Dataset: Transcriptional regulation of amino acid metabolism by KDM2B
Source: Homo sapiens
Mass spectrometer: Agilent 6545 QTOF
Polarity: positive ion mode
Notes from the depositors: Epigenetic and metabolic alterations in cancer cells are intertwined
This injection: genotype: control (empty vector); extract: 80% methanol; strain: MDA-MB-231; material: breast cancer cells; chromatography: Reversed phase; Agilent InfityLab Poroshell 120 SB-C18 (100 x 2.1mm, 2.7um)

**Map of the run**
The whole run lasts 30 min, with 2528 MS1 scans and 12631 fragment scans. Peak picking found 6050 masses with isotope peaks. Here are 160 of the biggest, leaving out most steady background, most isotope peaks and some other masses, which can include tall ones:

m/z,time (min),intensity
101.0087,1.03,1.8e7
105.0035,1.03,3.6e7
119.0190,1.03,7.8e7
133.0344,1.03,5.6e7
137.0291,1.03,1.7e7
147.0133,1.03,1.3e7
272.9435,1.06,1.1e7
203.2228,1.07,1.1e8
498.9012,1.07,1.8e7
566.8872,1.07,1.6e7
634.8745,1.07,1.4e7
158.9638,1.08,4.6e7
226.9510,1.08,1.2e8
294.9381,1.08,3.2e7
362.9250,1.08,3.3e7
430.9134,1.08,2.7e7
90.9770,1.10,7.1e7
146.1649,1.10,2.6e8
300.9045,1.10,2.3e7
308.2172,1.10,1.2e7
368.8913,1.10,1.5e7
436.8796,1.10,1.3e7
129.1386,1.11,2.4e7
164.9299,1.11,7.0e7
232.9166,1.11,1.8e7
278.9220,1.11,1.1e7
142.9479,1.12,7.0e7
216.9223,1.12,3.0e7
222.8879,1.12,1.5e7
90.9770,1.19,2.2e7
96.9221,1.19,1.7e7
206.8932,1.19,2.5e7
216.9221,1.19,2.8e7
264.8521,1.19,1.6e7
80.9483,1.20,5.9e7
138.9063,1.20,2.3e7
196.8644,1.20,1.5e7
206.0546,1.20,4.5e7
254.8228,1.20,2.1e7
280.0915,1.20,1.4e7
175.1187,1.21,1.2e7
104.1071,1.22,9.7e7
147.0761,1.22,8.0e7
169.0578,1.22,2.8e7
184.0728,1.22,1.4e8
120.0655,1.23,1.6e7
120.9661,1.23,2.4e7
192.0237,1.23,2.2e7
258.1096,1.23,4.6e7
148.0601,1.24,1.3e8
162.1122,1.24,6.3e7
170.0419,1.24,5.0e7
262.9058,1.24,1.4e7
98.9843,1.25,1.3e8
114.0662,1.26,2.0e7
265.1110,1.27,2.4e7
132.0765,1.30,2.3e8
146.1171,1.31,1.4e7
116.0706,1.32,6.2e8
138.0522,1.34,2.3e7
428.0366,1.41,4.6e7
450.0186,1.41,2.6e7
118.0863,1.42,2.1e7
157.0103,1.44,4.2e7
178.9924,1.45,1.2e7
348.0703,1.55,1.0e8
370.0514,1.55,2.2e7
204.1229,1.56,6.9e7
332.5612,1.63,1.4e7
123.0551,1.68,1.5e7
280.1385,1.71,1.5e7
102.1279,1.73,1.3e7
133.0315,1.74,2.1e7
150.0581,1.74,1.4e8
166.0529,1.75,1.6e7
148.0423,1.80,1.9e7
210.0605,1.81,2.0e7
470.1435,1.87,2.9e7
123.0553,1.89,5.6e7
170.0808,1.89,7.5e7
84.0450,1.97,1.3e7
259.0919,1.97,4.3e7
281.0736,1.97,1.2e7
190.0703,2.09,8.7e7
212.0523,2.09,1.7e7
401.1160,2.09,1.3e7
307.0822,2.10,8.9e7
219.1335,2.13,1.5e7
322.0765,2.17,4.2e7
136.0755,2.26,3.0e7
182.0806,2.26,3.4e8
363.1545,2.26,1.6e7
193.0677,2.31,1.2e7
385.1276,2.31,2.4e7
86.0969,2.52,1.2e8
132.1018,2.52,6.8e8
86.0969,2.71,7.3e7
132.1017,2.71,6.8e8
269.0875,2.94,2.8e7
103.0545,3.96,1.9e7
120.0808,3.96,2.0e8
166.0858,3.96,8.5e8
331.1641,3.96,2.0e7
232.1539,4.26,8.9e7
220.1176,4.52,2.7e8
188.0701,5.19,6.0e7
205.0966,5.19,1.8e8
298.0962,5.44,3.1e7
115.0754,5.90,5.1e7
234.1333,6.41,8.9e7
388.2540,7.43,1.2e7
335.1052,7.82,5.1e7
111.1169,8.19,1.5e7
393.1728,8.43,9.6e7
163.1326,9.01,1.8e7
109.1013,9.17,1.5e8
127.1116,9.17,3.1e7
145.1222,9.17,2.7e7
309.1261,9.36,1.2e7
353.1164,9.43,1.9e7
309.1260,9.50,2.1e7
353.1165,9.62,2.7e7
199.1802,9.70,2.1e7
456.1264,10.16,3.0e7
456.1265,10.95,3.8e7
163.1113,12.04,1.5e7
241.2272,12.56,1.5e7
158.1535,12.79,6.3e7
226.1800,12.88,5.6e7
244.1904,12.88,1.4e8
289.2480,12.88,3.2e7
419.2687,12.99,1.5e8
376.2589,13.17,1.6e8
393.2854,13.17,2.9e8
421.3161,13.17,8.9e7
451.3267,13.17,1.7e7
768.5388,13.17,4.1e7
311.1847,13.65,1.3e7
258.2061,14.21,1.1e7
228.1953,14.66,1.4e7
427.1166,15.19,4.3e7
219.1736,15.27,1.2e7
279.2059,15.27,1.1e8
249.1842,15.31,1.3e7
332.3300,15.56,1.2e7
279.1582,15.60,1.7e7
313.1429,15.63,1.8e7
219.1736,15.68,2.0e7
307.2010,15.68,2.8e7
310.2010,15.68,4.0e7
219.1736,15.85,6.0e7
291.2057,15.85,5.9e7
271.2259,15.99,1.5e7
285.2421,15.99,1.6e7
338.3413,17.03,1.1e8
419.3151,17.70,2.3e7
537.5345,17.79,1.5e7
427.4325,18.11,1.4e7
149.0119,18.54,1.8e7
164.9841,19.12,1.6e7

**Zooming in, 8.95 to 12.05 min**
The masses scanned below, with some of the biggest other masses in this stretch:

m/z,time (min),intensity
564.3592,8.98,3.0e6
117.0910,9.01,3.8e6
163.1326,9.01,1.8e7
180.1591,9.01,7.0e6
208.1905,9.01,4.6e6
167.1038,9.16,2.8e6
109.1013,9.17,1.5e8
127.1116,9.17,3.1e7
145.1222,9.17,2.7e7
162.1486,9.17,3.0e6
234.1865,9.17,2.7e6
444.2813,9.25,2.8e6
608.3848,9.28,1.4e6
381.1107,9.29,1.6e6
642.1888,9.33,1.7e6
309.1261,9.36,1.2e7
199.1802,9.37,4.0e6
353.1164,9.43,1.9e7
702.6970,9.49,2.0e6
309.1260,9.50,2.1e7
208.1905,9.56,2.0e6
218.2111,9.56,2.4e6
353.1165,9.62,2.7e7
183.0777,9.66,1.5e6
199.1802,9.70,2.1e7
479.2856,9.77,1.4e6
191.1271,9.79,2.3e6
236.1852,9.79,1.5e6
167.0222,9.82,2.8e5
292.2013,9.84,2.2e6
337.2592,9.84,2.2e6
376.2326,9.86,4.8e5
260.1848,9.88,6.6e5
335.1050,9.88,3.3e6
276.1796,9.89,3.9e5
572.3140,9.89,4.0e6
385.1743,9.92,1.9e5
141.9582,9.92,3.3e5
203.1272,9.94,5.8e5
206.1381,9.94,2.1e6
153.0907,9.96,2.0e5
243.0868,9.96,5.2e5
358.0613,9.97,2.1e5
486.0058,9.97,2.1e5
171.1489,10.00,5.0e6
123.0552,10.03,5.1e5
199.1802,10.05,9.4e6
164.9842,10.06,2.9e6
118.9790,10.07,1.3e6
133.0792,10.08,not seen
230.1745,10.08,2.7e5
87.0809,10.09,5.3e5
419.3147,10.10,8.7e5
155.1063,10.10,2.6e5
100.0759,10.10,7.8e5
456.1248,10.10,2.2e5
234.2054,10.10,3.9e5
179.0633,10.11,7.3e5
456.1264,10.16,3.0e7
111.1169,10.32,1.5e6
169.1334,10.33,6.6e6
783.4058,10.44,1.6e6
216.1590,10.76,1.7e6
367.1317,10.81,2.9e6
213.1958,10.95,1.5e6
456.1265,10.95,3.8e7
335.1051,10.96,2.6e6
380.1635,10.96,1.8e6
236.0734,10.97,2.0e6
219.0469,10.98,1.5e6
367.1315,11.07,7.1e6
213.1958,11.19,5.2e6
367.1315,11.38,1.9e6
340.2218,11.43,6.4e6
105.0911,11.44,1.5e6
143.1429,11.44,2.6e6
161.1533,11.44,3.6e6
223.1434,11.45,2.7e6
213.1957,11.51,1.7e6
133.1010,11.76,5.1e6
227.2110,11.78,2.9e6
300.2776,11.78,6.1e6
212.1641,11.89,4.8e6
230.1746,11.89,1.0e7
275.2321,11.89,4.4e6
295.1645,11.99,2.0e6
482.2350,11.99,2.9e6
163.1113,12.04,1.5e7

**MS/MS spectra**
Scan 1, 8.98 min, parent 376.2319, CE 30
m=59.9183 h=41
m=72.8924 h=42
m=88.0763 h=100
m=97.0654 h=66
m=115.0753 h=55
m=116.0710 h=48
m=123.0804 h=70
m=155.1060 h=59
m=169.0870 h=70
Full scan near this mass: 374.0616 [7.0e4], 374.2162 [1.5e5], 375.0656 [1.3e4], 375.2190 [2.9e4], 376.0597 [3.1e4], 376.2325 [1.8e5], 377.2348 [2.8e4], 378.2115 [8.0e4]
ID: Tentative composition C18H34NO7+. Confidence 0.68.
Peak formulas, by exact mass: 169.0870: C9H13O3+; 123.0804: C8H11O+; 116.0710: C5H10NO2+; 115.0753: C6H11O2+; 97.0654: C6H9O+; 88.0763: C4H10NO+
Chance of each structure for C18H33NO7 [M+H]+: COC(CN(C)C(=O)C1=CC(C(C)C)CC(OCCOCCO)O1)OC, p=19%; other, p=81%

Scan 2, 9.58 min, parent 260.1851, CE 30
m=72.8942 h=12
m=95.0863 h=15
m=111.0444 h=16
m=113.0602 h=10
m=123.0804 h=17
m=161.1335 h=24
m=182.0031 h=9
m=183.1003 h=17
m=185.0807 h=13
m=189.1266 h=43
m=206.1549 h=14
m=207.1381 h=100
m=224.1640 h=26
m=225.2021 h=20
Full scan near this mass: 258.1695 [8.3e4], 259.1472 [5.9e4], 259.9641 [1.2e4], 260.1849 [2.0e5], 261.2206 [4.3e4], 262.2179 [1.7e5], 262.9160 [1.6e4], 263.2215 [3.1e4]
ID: Tentative composition C13H26NO4+. This scan alone may not settle the call. Confidence 0.72.
Peak formulas, by exact mass: 207.1381: C13H19O2+ (loss of 2 H2O + NH3); 206.1549: C13H20NO+ (loss of 3 H2O); 161.1335: C12H17+; 123.0804: C8H11O+; 113.0602: C6H9O2+; 111.0444: C6H7O2+; 95.0863: C7H11+

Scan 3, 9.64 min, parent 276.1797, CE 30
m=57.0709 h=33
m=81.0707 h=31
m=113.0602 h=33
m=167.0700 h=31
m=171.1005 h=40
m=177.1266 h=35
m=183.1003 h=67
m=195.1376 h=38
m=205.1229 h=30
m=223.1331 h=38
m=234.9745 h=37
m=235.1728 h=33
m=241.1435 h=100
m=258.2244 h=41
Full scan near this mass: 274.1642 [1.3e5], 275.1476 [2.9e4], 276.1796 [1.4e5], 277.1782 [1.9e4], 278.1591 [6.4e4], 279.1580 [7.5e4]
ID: C13H26NO5+; most likely C13H22O5 as [M+NH4]+. No structure assigned. This scan alone may not settle the call. Confidence 0.92.
Peak formulas, by exact mass: 241.1435: C13H21O4+ (loss of H2O + NH3); 223.1331: C13H19O3+ (loss of 2 H2O + NH3); 205.1229: C13H17O2+; 195.1376: C12H19O2+; 113.0602: C6H9O2+; 81.0707: C6H9+; 57.0709: C4H9+
Chance of each structure for C13H22O5 [M+NH4]+: 6-oxotridecanedioic acid, O=C(O)CCCCCCC(=O)CCCCC(=O)O, p=21%; 2-oxotridecanedioic acid, O=C(O)CCCCCCCCCCC(=O)C(=O)O, p=7%; 7-oxotridecanedioic acid, O=C(O)CCCCCC(=O)CCCCCC(=O)O, p=5%; other, p=67%

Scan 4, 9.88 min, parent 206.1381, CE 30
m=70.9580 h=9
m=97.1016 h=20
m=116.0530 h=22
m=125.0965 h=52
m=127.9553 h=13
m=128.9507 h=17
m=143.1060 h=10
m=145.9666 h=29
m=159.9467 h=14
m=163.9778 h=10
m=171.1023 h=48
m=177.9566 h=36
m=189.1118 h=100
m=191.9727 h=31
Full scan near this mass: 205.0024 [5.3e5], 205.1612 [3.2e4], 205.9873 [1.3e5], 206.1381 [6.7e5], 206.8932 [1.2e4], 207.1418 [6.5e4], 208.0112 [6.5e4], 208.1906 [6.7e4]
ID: C9H20NO4+; most likely C9H16O4 as [M+NH4]+. No structure assigned. Confidence 0.97.
Peak formulas, by exact mass: 189.1118: C9H17O4+ (loss of NH3); 171.1023: C9H15O3+ (loss of H2O + NH3); 125.0965: C8H13O+; 97.1016: C7H13+
Chance of each structure for C9H16O4 [M+NH4]+: Azelaic acid, O=C(O)CCCCCCCC(=O)O, p=15%; other, p=85%

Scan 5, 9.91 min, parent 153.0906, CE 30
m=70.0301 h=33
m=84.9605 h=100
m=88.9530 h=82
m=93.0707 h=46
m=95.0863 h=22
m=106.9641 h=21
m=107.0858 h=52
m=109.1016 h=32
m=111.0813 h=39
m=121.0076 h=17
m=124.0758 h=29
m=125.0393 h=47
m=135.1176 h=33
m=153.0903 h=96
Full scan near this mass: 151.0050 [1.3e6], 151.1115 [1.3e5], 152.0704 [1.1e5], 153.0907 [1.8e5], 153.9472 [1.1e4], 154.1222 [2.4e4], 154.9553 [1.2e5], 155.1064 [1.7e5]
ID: The ion is C9H13O2+. Possibly formed in the source.

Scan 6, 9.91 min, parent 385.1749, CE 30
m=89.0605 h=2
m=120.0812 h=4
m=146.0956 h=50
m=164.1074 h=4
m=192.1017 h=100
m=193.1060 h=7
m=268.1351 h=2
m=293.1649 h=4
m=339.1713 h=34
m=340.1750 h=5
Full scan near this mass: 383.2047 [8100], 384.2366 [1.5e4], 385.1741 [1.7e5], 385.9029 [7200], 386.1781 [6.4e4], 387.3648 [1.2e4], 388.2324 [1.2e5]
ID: C21H25N2O5+; most likely C21H24N2O5 as [M+H]+. No structure assigned. Confidence 1.00. Likely class: Carboxylic acids and derivatives.
Peak formulas, by exact mass: 339.1713: C20H23N2O3+ (loss of CH2O2); 293.1649: C19H21N2O+ (loss of C2H4O4); 192.1017: C11H14NO2+; 120.0812: C8H10N+
Chance of each structure for C21H24N2O5 [M+H]+: CC(NC(Cc1ccccc1)C(=O)O)C(=O)NC(Cc1ccccc1)C(=O)O (in silico), p=16%; CC(NC(Cc1ccccc1)C(=O)NC(Cc1ccccc1)C(=O)O)C(=O)O (in silico), p=3%; other, p=81%

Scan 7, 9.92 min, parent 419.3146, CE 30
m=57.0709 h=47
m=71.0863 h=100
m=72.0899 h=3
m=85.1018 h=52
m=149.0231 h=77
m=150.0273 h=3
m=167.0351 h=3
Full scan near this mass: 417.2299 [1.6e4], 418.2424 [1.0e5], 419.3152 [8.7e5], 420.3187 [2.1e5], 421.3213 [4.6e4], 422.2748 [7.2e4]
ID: Low-mass fragments fit 85.1018 C6H13+, 71.0863 C5H11+. No confident formula. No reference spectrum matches.

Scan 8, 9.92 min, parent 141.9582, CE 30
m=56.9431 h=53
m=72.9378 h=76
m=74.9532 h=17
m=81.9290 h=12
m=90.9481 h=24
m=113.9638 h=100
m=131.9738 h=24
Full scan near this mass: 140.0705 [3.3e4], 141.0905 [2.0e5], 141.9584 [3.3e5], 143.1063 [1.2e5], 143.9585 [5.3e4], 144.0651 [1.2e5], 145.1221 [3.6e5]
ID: Reads as inorganic or metal-containing ion. Confidence 0.80.

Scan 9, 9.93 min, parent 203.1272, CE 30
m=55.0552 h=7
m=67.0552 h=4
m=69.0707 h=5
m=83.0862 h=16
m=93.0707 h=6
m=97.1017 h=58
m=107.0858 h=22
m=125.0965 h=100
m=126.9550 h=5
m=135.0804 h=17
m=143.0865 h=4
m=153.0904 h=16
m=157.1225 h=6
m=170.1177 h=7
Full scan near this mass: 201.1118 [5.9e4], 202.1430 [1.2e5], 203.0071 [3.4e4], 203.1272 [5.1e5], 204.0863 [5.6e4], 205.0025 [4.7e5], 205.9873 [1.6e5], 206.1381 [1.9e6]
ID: [M+H]+ of C10H18O4; a weak lead is COC(=O)CCCCCCCC(=O)O or something close to it. Confidence 0.51.
Peak formulas, by exact mass: 157.1225: C9H17O2+ (loss of CH2O2); 135.0804: C9H11O+; 125.0965: C8H13O+ (loss of C2H6O3); 107.0858: C8H11+; 97.1017: C7H13+; 93.0707: C7H9+; 83.0862: C6H11+; 69.0707: C5H9+; 67.0552: C5H7+; 55.0552: C4H7+
Chance of each structure for C10H18O4 [M+H]+: COC(=O)CCCCCCCC(=O)O, p=38%; Sebacic acid, O=C(O)CCCCCCCCC(=O)O, p=9%; other, p=53%

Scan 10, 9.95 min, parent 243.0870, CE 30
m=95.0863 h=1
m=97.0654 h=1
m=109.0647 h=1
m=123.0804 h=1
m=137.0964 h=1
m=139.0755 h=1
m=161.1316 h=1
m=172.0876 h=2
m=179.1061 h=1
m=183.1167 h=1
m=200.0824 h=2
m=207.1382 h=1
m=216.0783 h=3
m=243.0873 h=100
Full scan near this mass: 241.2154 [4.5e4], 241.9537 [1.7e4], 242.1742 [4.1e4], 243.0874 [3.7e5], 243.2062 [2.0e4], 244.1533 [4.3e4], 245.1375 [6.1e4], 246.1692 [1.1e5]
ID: [M+H]+ of C12H10N4O2; probably lumichrome, Cc1cc2nc3[nH]c(=O)[nH]c(=O)c3nc2cc1C or a near isomer.

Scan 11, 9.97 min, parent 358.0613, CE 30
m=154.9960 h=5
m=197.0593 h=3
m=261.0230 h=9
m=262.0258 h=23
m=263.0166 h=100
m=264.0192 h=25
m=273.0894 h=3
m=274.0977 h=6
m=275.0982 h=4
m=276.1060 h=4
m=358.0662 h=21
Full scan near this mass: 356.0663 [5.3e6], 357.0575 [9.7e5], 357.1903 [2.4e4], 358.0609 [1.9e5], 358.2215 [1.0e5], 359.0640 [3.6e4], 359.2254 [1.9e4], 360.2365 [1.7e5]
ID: No confident formula. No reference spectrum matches.

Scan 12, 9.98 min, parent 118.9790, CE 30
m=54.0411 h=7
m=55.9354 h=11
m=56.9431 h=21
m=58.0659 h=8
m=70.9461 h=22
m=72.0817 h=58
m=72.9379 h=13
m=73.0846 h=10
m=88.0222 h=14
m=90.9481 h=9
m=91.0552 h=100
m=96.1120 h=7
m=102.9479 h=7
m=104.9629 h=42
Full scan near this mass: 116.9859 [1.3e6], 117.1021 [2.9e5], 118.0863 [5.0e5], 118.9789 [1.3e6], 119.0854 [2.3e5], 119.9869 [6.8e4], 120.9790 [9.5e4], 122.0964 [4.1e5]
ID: Reads as inorganic or metal-containing ion. This scan alone may not settle the call. Confidence 0.78.

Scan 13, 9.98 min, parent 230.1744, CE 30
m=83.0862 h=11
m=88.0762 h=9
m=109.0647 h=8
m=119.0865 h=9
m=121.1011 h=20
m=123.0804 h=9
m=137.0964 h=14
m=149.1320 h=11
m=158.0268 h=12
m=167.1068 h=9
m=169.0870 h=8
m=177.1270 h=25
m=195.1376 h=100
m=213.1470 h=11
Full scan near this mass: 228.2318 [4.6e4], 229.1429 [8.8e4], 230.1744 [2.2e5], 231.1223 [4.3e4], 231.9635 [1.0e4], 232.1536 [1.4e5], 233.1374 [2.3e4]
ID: The ion is C12H24NO3+. This scan alone may not settle the call.

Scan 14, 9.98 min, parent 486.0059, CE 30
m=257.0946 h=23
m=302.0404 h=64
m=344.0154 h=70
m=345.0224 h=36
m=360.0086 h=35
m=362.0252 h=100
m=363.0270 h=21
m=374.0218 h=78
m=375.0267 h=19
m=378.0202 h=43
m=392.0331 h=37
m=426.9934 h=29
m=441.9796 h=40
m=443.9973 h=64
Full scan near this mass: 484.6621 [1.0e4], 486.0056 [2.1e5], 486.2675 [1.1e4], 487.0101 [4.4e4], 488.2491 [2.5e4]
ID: Neutral losses: C2H2O to 443.9973. No confident formula. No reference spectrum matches.

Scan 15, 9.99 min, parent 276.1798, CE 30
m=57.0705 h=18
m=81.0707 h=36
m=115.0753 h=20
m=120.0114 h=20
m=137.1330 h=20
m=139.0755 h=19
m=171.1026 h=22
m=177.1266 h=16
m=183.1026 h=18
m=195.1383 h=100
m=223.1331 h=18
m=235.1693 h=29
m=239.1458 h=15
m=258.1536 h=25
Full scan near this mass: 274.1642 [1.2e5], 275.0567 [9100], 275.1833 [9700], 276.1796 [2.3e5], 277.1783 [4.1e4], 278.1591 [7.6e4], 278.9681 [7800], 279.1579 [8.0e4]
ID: C13H26NO5+; most likely C13H22O5 as [M+NH4]+. No structure assigned. This scan alone may not settle the call. Confidence 0.92.
Peak formulas, by exact mass: 223.1331: C13H19O3+ (loss of 2 H2O + NH3); 195.1383: C12H19O2+; 183.1026: C10H15O3+; 171.1026: C9H15O3+; 139.0755: C8H11O2+; 137.1330: C10H17+; 115.0753: C6H11O2+; 81.0707: C6H9+; 57.0705: C4H9+

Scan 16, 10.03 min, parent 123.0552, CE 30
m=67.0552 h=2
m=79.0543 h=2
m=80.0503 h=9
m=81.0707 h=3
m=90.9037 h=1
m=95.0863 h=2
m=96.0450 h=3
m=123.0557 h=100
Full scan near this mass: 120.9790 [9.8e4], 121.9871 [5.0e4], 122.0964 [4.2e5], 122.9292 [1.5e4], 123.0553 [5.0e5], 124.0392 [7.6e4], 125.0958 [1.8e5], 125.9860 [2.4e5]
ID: Likely Nicotinamide, NC(=O)c1cccnc1 (C6H6N2O, [M+H]+). Confidence 0.88. Likely class: Pyridines and derivatives.
Peak formulas, by exact mass: 123.0557: precursor; 96.0450: C5H6NO+ (loss of HCN); 80.0503: C5H6N+ (loss of HNCO); 67.0552: C5H7+ (loss of CN2O)
Chance of each structure for C6H6N2O [M+H]+: Nicotinamide, NC(=O)c1cccnc1, p=88%; Isonicotinamide, NC(=O)c1ccncc1, p=6%; other, p=6%

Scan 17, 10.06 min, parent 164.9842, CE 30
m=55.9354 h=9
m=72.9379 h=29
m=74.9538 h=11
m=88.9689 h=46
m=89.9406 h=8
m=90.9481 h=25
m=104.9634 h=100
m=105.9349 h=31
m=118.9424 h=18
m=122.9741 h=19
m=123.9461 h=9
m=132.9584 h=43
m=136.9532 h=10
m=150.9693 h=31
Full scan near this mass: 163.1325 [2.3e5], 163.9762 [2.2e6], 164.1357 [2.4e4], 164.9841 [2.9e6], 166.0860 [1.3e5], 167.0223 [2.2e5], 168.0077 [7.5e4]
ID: Reads as inorganic or metal-containing ion. Confidence 0.80.

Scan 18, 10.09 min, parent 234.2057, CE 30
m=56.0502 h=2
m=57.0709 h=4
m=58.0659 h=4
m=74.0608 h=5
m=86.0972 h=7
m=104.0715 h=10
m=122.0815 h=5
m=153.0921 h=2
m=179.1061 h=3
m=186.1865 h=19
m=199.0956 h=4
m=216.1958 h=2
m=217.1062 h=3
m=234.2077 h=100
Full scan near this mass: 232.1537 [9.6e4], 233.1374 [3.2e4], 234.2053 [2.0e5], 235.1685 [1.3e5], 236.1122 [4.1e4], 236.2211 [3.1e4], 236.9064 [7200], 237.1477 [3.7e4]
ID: The ion is C12H28NO3+. Confidence 1.00. Likely class: Organonitrogen compounds.
Peak formulas, by exact mass: 234.2077: precursor; 216.1958: C12H26NO2+ (loss of H2O); 186.1865: C11H24NO+ (loss of CH4O2); 122.0815: C4H12NO3+; 104.0715: C4H10NO2+; 86.0972: C5H12N+; 74.0608: C3H8NO+; 58.0659: C3H8N+; 57.0709: C4H9+; 56.0502: C3H6N+
Chance of each structure for C12H28NO3 [M]+: CCCCCCCC[N+](CO)(CO)CCO (in silico), p=6%; CCCCCCCC[N+](O)(CCO)CCO (in silico), p=5%; other, p=89%

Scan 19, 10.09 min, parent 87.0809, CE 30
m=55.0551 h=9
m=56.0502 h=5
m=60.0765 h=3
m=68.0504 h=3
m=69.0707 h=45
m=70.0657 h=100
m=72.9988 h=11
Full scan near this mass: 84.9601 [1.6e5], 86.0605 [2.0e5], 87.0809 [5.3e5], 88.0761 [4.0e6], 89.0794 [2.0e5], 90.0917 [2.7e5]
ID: Neutral losses: H2O to 69.0707. No confident formula. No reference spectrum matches.

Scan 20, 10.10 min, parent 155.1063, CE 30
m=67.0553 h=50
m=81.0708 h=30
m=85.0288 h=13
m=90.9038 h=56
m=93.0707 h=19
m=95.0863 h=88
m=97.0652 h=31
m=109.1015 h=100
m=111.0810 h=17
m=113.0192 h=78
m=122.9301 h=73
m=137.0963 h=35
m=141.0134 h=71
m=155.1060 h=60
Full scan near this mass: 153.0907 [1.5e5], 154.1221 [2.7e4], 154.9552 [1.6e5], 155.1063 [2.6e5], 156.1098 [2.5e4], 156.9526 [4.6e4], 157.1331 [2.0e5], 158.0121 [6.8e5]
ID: C9H15O2+; most likely C9H14O2 as [M+H]+. No structure assigned. Confidence 0.86.
Peak formulas, by exact mass: 155.1060: precursor; 137.0963: C9H13O+ (loss of H2O); 111.0810: C7H11O+ (loss of C2H4O); 109.1015: C8H13+ (loss of CH2O2); 97.0652: C6H9O+ (loss of C3H6O); 95.0863: C7H11+ (loss of C2H4O2); 93.0707: C7H9+ (loss of C2H6O2); 85.0288: C4H5O2+ (loss of C5H10); 81.0708: C6H9+ (loss of C3H6O2); 67.0553: C5H7+ (loss of C4H8O2)

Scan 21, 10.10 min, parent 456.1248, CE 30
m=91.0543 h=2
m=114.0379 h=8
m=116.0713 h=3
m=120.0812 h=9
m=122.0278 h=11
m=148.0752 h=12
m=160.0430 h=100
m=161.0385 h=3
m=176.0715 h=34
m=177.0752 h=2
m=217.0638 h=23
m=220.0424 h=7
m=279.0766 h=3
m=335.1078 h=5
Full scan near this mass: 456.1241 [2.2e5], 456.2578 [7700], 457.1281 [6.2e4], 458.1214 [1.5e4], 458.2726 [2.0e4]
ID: [M+H]+ of C19H25N3O6S2; a weak lead is benzylpenicilloyl-cysteine, CC1(C)SC(C(NC(=O)Cc2ccccc2)C(=O)NC(CS)C(=O)O)NC1C(=O)O or something close to it. Confidence 0.61. Likely class: Carboxylic acids and derivatives.
Peak formulas, by exact mass: 335.1078: C16H19N2O4S+; 220.0424: C11H10NO2S+; 176.0715: C10H10NO2+; 160.0430: C6H10NO2S+; 148.0752: C9H10NO+; 122.0278: C3H8NO2S+; 120.0812: C8H10N+; 114.0379: C5H8NS+

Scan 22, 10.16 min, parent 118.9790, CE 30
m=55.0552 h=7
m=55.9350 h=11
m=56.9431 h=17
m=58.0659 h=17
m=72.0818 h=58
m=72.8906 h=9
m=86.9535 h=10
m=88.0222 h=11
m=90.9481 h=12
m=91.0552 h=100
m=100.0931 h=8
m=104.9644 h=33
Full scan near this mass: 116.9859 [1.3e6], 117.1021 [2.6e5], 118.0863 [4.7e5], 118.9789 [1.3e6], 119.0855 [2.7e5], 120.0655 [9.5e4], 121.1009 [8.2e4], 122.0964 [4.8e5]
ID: Reads as inorganic or metal-containing ion. This scan alone may not settle the call. Confidence 0.78.

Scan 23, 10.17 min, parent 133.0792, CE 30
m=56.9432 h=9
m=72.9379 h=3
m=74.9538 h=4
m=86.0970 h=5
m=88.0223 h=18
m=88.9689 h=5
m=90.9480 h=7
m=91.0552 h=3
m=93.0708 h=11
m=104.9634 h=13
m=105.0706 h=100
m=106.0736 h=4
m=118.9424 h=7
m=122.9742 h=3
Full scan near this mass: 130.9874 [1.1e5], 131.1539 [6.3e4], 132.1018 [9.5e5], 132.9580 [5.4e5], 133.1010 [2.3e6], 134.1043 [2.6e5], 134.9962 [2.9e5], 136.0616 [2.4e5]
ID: Tentative composition C5H13N2S+. Much of the strong signal is not assigned to this ion.

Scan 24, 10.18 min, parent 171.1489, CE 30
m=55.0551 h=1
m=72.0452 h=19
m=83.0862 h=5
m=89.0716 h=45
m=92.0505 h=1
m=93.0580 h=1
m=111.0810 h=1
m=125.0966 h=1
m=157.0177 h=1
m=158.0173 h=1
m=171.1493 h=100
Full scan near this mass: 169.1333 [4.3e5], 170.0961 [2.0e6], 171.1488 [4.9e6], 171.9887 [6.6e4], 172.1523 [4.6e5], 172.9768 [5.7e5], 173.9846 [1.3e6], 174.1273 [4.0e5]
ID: [M+H]+ of C9H18N2O; best candidate, uncertain: 3-Cyclohexyl-1,1-dimethylurea, CN(C)C(=O)NC1CCCCC1. Confidence 0.66.
Peak formulas, by exact mass: 171.1493: precursor; 89.0716: C3H9N2O+ (loss of C6H10); 83.0862: C6H11+ (loss of C3H8N2O); 72.0452: C3H6NO+ (loss of C6H13N)
Chance of each structure for C9H18N2O [M+H]+: 3-Cyclohexyl-1,1-dimethylurea, CN(C)C(=O)NC1CCCCC1, p=66%; other, p=34%

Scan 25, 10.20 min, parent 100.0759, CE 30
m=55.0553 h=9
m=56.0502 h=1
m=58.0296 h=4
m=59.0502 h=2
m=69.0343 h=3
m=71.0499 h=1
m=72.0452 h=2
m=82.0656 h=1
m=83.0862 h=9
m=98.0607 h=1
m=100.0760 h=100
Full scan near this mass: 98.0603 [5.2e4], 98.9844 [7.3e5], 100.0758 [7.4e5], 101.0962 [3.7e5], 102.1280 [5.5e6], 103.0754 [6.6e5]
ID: Tentative composition C5H10NO+. Confidence 0.85.
Peak formulas, by exact mass: 100.0760: precursor; 82.0656: C5H8N+ (loss of H2O); 72.0452: C3H6NO+ (loss of C2H4); 71.0499: C4H7O+ (loss of CH3N); 69.0343: C4H5O+ (loss of CH5N); 59.0502: C3H7O+ (loss of C2H3N); 58.0296: C2H4NO+ (loss of C3H6); 56.0502: C3H6N+ (loss of C2H4O); 55.0553: C4H7+ (loss of CH3NO)

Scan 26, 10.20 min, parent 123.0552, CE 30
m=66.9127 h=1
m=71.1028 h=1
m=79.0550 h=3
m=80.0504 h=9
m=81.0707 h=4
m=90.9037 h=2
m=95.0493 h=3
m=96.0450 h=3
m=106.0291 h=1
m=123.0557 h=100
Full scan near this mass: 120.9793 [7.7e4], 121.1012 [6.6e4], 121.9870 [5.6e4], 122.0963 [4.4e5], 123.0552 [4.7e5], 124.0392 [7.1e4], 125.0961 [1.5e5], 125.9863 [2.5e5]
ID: [M+H]+ of C6H6N2O; probably Nicotinamide, NC(=O)c1cccnc1 or a near isomer.

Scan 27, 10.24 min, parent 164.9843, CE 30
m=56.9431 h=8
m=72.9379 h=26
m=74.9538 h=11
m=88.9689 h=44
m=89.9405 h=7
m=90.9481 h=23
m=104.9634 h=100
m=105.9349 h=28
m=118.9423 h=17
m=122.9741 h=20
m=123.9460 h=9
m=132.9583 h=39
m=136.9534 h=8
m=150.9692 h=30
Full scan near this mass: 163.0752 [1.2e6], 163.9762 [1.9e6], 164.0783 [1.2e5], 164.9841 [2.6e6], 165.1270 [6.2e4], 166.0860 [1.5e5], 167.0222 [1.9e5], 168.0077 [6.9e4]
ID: Reads as inorganic or metal-containing ion. Confidence 0.80.

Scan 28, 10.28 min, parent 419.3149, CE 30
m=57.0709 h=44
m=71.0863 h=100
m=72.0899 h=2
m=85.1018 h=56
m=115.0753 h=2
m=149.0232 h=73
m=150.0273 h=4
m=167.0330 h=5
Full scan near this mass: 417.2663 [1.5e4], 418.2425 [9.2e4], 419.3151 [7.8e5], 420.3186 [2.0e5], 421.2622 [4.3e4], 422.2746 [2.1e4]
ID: Low-mass fragments fit 85.1018 C6H13+, 71.0863 C5H11+. No confident formula. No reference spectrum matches.

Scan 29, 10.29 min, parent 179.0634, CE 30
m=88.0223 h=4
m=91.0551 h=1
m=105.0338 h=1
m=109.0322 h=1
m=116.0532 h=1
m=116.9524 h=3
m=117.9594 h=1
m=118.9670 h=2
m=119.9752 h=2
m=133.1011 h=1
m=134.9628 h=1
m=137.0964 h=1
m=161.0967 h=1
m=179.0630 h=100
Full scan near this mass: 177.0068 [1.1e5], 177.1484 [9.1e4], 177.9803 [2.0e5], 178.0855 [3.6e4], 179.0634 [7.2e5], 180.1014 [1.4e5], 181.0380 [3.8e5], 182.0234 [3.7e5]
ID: Reads as inorganic or metal-containing ion. This scan alone may not settle the call. Confidence 0.78.

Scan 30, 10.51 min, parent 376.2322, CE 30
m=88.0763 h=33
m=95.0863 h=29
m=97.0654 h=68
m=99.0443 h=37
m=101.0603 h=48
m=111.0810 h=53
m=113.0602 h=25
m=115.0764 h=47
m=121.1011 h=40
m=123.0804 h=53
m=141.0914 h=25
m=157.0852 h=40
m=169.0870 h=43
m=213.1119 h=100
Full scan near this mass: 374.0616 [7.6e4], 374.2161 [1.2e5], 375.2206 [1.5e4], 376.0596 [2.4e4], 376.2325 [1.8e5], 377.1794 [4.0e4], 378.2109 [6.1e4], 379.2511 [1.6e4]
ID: Tentative composition C18H34NO7+. Confidence 0.65.
Peak formulas, by exact mass: 213.1119: C11H17O4+; 169.0870: C9H13O3+; 141.0914: C8H13O2+; 123.0804: C8H11O+; 121.1011: C9H13+; 115.0764: C6H11O2+; 113.0602: C6H9O2+; 111.0810: C7H11O+; 101.0603: C5H9O2+; 99.0443: C5H7O2+; 97.0654: C6H9O+; 95.0863: C7H11+

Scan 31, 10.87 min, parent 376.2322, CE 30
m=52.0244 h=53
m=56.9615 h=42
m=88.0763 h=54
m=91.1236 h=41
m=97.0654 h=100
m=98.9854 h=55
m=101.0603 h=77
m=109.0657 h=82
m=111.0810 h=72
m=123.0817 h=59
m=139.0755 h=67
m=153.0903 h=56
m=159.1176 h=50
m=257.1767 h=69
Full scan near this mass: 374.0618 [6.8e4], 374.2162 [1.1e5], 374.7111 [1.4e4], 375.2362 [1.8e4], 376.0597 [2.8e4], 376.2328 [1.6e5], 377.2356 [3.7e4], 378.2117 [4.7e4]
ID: Tentative composition C18H34NO7+. This scan alone may not settle the call. Confidence 0.89.
Peak formulas, by exact mass: 159.1176: C12H15+; 139.0755: C8H11O2+; 123.0817: C8H11O+; 111.0810: C7H11O+; 109.0657: C7H9O+; 101.0603: C5H9O2+; 97.0654: C6H9O+

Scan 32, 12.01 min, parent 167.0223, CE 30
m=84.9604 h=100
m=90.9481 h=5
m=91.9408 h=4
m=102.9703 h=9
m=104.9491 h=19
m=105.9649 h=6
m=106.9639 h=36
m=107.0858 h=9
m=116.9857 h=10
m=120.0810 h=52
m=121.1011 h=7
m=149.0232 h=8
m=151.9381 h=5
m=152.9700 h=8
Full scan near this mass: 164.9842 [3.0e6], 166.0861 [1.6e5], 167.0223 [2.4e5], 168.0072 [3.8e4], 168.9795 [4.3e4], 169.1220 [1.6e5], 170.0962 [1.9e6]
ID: Reads as inorganic or metal-containing ion. Confidence 0.80.

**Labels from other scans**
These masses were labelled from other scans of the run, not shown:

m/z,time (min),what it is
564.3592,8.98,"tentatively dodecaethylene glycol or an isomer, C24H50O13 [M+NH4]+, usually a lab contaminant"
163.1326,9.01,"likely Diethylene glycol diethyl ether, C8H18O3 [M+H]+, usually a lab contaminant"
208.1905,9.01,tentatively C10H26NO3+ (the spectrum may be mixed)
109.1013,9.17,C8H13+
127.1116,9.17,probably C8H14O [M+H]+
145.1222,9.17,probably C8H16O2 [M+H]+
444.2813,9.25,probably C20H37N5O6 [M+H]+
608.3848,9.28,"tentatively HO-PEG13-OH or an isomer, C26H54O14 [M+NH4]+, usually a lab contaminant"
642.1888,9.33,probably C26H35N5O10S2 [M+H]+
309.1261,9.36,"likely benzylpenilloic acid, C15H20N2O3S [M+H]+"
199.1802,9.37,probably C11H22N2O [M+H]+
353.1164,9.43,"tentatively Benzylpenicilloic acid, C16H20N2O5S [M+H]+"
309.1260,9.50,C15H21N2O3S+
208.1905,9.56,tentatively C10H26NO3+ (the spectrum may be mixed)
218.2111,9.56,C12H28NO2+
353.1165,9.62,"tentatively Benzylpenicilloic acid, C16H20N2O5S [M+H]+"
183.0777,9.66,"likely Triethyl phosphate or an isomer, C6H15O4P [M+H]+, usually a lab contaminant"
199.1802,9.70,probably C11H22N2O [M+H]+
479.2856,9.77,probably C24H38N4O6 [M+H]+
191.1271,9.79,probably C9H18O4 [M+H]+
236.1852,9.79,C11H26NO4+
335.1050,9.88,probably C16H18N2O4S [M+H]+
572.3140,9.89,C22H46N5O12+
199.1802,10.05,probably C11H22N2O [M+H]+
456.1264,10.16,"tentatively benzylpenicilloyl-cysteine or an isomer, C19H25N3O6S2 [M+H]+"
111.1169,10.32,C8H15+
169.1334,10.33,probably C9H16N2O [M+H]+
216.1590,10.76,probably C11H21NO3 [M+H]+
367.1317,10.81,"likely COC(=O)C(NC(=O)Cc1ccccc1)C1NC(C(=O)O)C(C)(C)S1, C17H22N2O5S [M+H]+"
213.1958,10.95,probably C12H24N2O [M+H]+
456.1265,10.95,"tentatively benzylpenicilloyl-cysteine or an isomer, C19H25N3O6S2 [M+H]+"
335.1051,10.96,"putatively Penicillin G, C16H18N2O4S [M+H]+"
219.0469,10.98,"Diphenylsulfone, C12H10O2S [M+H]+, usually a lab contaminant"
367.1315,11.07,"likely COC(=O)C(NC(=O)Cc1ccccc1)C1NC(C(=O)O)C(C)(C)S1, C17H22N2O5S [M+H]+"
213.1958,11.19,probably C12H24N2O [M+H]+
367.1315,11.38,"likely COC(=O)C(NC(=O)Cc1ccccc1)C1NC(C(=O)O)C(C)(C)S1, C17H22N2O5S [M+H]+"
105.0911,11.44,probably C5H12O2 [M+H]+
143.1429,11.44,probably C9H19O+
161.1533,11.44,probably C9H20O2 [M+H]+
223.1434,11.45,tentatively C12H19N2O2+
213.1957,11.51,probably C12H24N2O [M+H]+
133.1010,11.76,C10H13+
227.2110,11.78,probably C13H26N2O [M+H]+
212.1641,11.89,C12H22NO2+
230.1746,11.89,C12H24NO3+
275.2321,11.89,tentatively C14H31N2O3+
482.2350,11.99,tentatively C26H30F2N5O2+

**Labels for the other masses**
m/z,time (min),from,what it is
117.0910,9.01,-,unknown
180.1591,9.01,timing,"probably [M+NH4]+ of the molecule that gives 163.1326 (likely Diethylene glycol diethyl ether), usually a lab contaminant"
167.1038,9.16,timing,probably [M+Na]+ of the molecule that gives 145.1222 (C8H16O2)
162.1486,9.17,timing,probably [M+NH4]+ of the molecule that gives 145.1222 (C8H16O2)
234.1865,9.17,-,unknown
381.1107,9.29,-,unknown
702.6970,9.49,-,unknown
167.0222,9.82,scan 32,probably an inorganic or metal-containing ion
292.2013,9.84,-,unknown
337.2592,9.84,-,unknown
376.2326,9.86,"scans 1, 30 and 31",tentatively C18H34NO7+
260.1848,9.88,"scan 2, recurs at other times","tentatively C13H26NO4+ (perhaps background, or a peak's tail)"
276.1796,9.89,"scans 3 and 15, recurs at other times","probably C13H22O5 [M+NH4]+ (perhaps background, or a peak's tail)"
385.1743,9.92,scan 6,probably C21H24N2O5 [M+H]+
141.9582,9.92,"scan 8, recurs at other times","probably an inorganic or metal-containing ion (perhaps background, or a peak's tail)"
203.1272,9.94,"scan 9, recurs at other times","tentatively COC(=O)CCCCCCCC(=O)O or an isomer, C10H18O4 [M+H]+ (perhaps background, or a peak's tail)"
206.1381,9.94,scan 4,probably C9H16O4 [M+NH4]+
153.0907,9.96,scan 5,probably C9H13O2+
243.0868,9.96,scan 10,"likely lumichrome or an isomer, C12H10N4O2 [M+H]+"
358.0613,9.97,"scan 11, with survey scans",probably an isotope peak of 355.0629
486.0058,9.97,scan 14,unknown
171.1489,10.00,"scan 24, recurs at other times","tentatively 3-Cyclohexyl-1,1-dimethylurea, C9H18N2O [M+H]+ (perhaps background, or a peak's tail)"
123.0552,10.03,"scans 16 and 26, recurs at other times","likely Nicotinamide, C6H6N2O [M+H]+ (perhaps background, or a peak's tail)"
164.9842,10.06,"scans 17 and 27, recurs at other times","probably an inorganic or metal-containing ion (perhaps background, or a peak's tail)"
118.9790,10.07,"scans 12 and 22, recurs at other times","probably an inorganic or metal-containing ion (perhaps background, or a peak's tail)"
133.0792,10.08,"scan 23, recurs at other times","tentatively C5H13N2S+ (the spectrum may be mixed) (not in the survey scan, so doubtful) (perhaps background, or a peak's tail)"
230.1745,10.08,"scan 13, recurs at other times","probably C12H24NO3+ (perhaps background, or a peak's tail)"
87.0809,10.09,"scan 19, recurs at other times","unknown (perhaps background, or a peak's tail)"
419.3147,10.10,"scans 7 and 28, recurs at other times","unknown (perhaps background, or a peak's tail)"
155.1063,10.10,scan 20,probably C9H14O2 [M+H]+
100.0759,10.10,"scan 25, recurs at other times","tentatively C5H10NO+ (perhaps background, or a peak's tail)"
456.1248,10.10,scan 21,"tentatively benzylpenicilloyl-cysteine or an isomer, C19H25N3O6S2 [M+H]+"
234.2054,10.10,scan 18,C12H28NO3+
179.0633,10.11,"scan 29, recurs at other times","probably an inorganic or metal-containing ion (perhaps background, or a peak's tail)"
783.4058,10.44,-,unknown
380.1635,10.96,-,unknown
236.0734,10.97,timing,"probably [M+NH4]+ of the molecule that gives 219.0469 (Diphenylsulfone), usually a lab contaminant"
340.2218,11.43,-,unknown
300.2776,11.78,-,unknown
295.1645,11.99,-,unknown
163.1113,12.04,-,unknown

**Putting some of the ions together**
- At 9.01 min, 2 masses probably come from one molecule, likely Diethylene glycol diethyl ether (C8H18O3), usually a lab contaminant: 163.1326 [M+H]+ and 180.1591 [M+NH4]+.
- At 9.17 min, 3 masses probably come from one molecule, C8H16O2: 145.1222 [M+H]+, 167.1038 [M+Na]+ and 162.1486 [M+NH4]+.
- At 10.98 min, 2 masses probably come from one molecule, Diphenylsulfone (C12H10O2S), usually a lab contaminant: 219.0469 [M+H]+ and 236.0734 [M+NH4]+.